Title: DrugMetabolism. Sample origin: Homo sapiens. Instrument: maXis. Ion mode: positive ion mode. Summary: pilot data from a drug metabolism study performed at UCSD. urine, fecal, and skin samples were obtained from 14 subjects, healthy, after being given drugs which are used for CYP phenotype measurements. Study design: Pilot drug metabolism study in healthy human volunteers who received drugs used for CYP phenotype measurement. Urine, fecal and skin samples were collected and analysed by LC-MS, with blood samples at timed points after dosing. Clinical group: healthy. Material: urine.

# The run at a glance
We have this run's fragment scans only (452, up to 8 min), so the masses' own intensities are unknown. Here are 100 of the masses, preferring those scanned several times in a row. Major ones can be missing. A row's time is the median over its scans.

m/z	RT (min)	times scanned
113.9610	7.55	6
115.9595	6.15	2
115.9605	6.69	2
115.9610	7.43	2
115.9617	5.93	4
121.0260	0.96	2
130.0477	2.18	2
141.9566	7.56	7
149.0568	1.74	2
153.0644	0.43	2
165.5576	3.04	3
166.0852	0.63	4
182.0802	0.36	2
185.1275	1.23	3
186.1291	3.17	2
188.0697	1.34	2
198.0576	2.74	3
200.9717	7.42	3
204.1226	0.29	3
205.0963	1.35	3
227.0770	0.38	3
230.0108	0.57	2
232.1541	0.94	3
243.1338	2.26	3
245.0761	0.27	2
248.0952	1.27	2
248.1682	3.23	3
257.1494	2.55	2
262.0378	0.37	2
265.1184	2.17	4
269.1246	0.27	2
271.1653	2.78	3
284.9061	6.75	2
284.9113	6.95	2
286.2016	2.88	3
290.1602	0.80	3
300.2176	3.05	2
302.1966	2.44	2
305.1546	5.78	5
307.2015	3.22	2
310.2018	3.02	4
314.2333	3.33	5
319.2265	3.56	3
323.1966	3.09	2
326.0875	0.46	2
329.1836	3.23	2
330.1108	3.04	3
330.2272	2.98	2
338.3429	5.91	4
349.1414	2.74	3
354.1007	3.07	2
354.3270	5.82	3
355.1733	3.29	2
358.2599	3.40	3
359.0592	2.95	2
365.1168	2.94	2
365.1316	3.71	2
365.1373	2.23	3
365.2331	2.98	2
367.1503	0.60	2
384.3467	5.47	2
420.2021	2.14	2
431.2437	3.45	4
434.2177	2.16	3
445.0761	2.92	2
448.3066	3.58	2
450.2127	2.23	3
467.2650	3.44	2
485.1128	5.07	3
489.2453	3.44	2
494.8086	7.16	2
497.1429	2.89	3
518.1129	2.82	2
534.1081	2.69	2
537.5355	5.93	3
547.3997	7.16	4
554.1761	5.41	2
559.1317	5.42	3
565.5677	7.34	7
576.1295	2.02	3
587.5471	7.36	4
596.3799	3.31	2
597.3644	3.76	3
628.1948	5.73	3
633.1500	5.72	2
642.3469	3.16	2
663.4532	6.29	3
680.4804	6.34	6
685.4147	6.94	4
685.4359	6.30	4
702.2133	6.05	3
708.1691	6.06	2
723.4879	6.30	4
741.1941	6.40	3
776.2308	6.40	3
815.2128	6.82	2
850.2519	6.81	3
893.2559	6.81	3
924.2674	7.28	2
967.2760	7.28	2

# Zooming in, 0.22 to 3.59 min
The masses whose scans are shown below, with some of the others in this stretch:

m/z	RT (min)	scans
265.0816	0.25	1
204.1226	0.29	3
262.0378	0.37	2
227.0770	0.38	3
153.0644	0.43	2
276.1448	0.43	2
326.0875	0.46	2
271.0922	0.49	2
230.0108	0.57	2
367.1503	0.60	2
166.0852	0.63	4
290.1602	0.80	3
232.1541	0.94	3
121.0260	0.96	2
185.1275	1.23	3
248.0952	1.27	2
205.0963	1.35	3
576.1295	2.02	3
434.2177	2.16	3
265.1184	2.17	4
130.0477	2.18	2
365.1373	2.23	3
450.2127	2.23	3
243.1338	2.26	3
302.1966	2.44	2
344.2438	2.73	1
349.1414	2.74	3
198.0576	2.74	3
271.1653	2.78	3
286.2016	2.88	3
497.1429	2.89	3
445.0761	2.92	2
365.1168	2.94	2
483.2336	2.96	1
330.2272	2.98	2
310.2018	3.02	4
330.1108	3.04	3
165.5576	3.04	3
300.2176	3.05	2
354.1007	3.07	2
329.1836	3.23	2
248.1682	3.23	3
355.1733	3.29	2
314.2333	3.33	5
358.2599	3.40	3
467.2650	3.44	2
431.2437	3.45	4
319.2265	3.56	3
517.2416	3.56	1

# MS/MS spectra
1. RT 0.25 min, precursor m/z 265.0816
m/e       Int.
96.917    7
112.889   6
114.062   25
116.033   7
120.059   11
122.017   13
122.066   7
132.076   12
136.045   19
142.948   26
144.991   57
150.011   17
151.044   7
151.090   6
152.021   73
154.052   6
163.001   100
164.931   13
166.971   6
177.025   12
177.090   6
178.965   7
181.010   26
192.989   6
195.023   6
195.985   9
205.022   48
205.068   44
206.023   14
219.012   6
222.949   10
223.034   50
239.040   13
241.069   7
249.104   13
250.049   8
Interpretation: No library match. Ranked ion formulas (unconfirmed): C10H12F3N2O3+ 0.18. Mass differences fit C3H6 to 223.034. By mass alone: 116.033 C4H6NO3+.

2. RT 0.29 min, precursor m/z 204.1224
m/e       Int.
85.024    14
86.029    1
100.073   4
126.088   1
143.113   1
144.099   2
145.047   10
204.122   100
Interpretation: Ion formula C9H18NO4+; adduct and structure open.

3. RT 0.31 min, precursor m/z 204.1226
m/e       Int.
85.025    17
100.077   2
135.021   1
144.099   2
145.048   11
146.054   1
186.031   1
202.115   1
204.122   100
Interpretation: Ion formula C9H18NO4+; adduct and structure open. A better scan would help confirm this.

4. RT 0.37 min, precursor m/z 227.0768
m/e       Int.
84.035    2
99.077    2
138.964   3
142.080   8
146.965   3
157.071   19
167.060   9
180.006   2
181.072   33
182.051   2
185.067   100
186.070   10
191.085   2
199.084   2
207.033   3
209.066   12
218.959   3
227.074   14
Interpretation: [M+H]+ of C8H10N4O4, probably 5-Acetylamino-6-formylamino-3-methyluracil, CC(=O)Nc1c(NC=O)[nH]c(=O)n(C)c1=O. Likely class: Organonitrogen compounds.
Peak formulas, by exact mass: 157.071 = C5H9N4O2+ loss of C3H2O2; 181.072 = C7H9N4O2+ loss of CH2O2; 185.067 = C6H9N4O3+ loss of C2H2O; 209.066 = C8H9N4O3+ loss of H2O; 227.074 = C8H11N4O4+ (precursor)
Candidates for C8H10N4O4 [M+H]+, with the chance of each: 5-Acetylamino-6-formylamino-3-methyluracil, CC(=O)Nc1c(NC=O)[nH]c(=O)n(C)c1=O (79%); other (21%)

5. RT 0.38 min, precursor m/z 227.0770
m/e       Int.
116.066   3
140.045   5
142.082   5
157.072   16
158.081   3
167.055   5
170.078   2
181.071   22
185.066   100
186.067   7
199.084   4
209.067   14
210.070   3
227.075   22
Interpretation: [M+H]+ of C8H10N4O4, probably 5-Acetylamino-6-formylamino-3-methyluracil, CC(=O)Nc1c(NC=O)[nH]c(=O)n(C)c1=O.
Peak formulas, by exact mass: 140.045 = C5H6N3O2+ loss of C3H5NO2; 167.055 = C6H7N4O2+ loss of C2H4O2; 181.071 = C7H9N4O2+ loss of CH2O2; 185.066 = C6H9N4O3+ loss of C2H2O; 209.067 = C8H9N4O3+ loss of H2O; 227.075 = C8H11N4O4+ (precursor)
Candidates for C8H10N4O4 [M+H]+, with the chance of each: 5-Acetylamino-6-formylamino-3-methyluracil, CC(=O)Nc1c(NC=O)[nH]c(=O)n(C)c1=O (78%); other (22%)

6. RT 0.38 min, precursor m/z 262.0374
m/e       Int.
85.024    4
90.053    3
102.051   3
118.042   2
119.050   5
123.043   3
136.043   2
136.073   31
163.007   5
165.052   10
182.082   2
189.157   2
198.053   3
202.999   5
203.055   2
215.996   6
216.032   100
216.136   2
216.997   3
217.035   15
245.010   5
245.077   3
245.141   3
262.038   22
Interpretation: [M+H]+ of C9H11NO6S, probably tyrosine O-sulfate, NC(Cc1ccc(OS(=O)(=O)O)cc1)C(=O)O. Likely class: Carboxylic acids and derivatives.
Peak formulas, by exact mass: 119.050 = C8H7O+; 202.999 = C7H7O5S+ loss of C2H5NO; 215.996 = C7H6NO5S+ loss of C2H6O; 216.032 = C8H10NO4S+ loss of CH2O2; 245.010 = C9H9O6S+ loss of NH3; 262.038 = C9H12NO6S+ (precursor)
Candidates for C9H11NO6S [M+H]+, with the chance of each: tyrosine O-sulfate, NC(Cc1ccc(OS(=O)(=O)O)cc1)C(=O)O (71%); other (29%)

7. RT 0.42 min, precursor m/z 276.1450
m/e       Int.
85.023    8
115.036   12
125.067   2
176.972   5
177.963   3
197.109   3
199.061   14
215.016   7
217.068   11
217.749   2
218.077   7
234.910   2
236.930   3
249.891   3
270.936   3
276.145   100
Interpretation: Tentative composition C12H22NO6+. A better scan would help confirm this.

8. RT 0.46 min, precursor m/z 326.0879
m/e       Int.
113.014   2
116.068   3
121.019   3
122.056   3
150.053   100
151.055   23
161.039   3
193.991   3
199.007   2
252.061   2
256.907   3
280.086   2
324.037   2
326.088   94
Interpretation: Likely formula C14H15NO8 ([M+H]+, ion C14H16NO8+). Likely class: Organooxygen compounds.
Peak formulas, by exact mass: 150.053 = C8H8NO2+; 326.088 = C14H16NO8+ (precursor)

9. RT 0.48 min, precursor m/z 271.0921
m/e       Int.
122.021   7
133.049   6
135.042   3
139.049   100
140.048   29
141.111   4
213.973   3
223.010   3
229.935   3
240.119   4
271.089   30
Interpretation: Likely formula C11H14N2O6 ([M+H]+, ion C11H15N2O6+).
Peak formulas, by exact mass: 122.021 = C6H4NO2+; 133.049 = C5H9O4+; 139.049 = C6H7N2O2+; 140.048 = C10H6N+; 271.089 = C11H15N2O6+ (precursor)
Candidates for C11H14N2O6 [M+H]+, with the chance of each: 1 Beta-ribofuranosylpyridin-4-one 3-carboxamide, NC(=O)c1cn(C2OC(CO)C(O)C2O)ccc1=O (12%); other (88%)

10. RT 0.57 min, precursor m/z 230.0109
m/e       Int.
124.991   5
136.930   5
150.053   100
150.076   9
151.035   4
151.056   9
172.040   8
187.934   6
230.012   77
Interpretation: Tentative composition C8H8NO5S+. A better scan would help confirm this.
Peak formulas, by exact mass: 124.991 = C2H5O4S+; 150.053 = C8H8NO2+ loss of SO3; 230.012 = C8H8NO5S+ (precursor)

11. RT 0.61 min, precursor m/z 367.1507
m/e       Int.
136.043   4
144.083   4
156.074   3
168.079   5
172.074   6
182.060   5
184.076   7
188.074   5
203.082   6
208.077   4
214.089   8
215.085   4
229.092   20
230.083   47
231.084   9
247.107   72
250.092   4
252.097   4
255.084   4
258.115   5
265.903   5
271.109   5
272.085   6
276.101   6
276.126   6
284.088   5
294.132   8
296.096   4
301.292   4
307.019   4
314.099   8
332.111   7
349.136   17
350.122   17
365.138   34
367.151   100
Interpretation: [M+H]+ of C17H22N2O7; a weak lead is Tryptophan 2-C-mannoside, NC(Cc1c(C2OC(CO)C(O)C(O)C2O)[nH]c2ccccc12)C(=O)O or something close to it.
Peak formulas, by exact mass: 168.079 = C12H10N+; 172.074 = C11H10NO+; 182.060 = C12H8NO+; 184.076 = C12H10NO+; 203.082 = C11H11N2O2+; 214.089 = C6H16NO7+; 215.085 = C5H15N2O7+; 247.107 = C13H15N2O3+; 250.092 = C9H16NO7+; 255.084 = C12H15O6+; 271.109 = C15H15N2O3+; 294.132 = C15H20NO5+ loss of C2H3NO2; 314.099 = C17H16NO5+ loss of 2 H2O + NH3; 332.111 = C17H18NO6+ loss of H2O + NH3; 349.136 = C17H21N2O6+ loss of H2O; 350.122 = C17H20NO7+ loss of NH3; 367.151 = C17H23N2O7+ (precursor)
Candidates for C17H22N2O7 [M+H]+, with the chance of each: Tryptophan 2-C-mannoside, NC(Cc1c(C2OC(CO)C(O)C(O)C2O)[nH]c2ccccc12)C(=O)O (39%); O=C(O)C1Cc2c([nH]c3ccccc23)C(C(O)C(O)C(O)C(O)CO)N1 (9%); other (52%)

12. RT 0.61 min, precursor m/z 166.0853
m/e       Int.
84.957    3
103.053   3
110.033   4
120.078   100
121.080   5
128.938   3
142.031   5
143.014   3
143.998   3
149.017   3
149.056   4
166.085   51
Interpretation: Ion formula C9H12NO2+; adduct and structure open. A better scan would help confirm this.

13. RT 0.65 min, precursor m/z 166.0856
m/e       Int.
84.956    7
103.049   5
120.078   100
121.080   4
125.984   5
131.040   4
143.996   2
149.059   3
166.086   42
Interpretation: Tentative composition C9H12NO2+. A better scan would help confirm this.

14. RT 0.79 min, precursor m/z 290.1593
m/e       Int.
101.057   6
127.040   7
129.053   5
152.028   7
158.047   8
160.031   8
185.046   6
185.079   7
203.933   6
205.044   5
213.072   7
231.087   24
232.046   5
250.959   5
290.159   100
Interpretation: Ion formula C13H24NO6+; adduct and structure open. A better scan would help confirm this.

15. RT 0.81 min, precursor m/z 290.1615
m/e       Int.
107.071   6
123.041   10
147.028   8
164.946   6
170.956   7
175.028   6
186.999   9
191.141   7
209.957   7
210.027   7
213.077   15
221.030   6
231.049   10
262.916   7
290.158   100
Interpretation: Tentative composition C13H24NO6+. A better scan would help confirm this.

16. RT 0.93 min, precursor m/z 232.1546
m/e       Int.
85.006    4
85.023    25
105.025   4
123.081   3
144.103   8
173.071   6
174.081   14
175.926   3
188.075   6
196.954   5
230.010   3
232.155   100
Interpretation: Tentative composition C11H22NO4+.

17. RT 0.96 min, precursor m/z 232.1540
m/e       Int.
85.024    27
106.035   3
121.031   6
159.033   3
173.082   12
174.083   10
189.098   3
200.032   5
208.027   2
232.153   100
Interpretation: Ion formula C11H22NO4+; adduct and structure open.

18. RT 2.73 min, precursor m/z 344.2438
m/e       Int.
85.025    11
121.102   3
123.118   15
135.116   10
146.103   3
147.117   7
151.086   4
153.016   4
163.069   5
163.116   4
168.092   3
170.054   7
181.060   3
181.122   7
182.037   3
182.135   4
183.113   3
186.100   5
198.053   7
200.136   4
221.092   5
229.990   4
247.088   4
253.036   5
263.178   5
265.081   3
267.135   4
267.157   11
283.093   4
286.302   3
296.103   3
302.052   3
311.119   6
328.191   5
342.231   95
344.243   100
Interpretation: Tentative composition C18H34NO5+. The call may need more than this one scan.

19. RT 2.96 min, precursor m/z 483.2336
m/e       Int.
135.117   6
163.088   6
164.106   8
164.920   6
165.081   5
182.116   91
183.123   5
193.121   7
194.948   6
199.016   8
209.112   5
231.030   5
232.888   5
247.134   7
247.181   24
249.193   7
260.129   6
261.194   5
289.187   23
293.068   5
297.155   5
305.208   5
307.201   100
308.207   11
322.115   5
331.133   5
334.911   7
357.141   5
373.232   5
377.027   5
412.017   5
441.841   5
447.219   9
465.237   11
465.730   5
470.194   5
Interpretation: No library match. Formula: undetermined. Mass differences fit C6H8O6 to 307.201. By mass alone: 135.117 C10H15+.

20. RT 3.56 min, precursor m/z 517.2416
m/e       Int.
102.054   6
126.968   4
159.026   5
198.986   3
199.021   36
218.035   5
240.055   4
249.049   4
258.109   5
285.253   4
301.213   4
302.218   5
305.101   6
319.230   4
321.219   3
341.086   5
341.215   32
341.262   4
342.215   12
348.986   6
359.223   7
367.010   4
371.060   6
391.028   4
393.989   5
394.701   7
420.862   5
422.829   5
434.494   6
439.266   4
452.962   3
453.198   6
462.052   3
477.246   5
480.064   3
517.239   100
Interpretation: Tentative composition C26H38NaO9+. A better scan would help confirm this.
Peak formulas, by exact mass: 199.021 = C6H8NaO6+; 341.215 = C15H33O8+; 359.223 = C22H31O4+; 517.239 = C26H38NaO9+ (precursor)

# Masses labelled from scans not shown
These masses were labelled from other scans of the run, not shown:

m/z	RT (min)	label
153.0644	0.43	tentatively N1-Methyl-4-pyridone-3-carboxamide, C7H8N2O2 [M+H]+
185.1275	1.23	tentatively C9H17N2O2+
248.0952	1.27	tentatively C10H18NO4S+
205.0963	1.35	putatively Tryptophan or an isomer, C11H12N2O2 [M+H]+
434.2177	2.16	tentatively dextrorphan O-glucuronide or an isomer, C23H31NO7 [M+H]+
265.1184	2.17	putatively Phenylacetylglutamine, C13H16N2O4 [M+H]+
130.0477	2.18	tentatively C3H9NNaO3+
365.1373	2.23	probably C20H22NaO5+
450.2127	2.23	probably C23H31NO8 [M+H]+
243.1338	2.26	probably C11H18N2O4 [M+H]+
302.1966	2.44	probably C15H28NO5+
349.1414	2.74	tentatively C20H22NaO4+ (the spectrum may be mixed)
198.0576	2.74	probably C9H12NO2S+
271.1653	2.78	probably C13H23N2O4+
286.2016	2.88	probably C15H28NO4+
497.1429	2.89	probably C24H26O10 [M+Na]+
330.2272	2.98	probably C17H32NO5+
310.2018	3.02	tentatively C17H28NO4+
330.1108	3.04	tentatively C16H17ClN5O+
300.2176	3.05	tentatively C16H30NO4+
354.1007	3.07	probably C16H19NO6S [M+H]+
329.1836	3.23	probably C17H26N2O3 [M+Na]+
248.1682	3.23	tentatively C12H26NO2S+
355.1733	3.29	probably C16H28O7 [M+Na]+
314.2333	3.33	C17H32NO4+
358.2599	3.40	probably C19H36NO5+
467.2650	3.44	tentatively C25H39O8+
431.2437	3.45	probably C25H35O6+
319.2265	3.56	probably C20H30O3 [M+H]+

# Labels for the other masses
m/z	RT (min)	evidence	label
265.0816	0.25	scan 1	not assigned
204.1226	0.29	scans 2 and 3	probably C9H18NO4+
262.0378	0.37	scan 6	likely tyrosine O-sulfate, C9H11NO6S [M+H]+
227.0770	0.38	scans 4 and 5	likely 5-Acetylamino-6-formylamino-3-methyluracil, C8H10N4O4 [M+H]+
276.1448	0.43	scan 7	tentatively C12H22NO6+
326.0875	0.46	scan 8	probably C14H15NO8 [M+H]+
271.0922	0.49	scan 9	probably C11H14N2O6 [M+H]+
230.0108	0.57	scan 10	tentatively C8H8NO5S+
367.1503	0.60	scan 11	tentatively Tryptophan 2-C-mannoside or an isomer, C17H22N2O7 [M+H]+
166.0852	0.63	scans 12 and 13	probably C9H12NO2+
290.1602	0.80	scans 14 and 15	probably C13H24NO6+
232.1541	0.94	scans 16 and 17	tentatively C11H22NO4+
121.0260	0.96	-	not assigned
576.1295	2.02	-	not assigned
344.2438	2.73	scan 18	tentatively C18H34NO5+
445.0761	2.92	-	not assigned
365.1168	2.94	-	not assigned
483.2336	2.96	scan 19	not assigned
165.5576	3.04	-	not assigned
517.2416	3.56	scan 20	tentatively C26H38NaO9+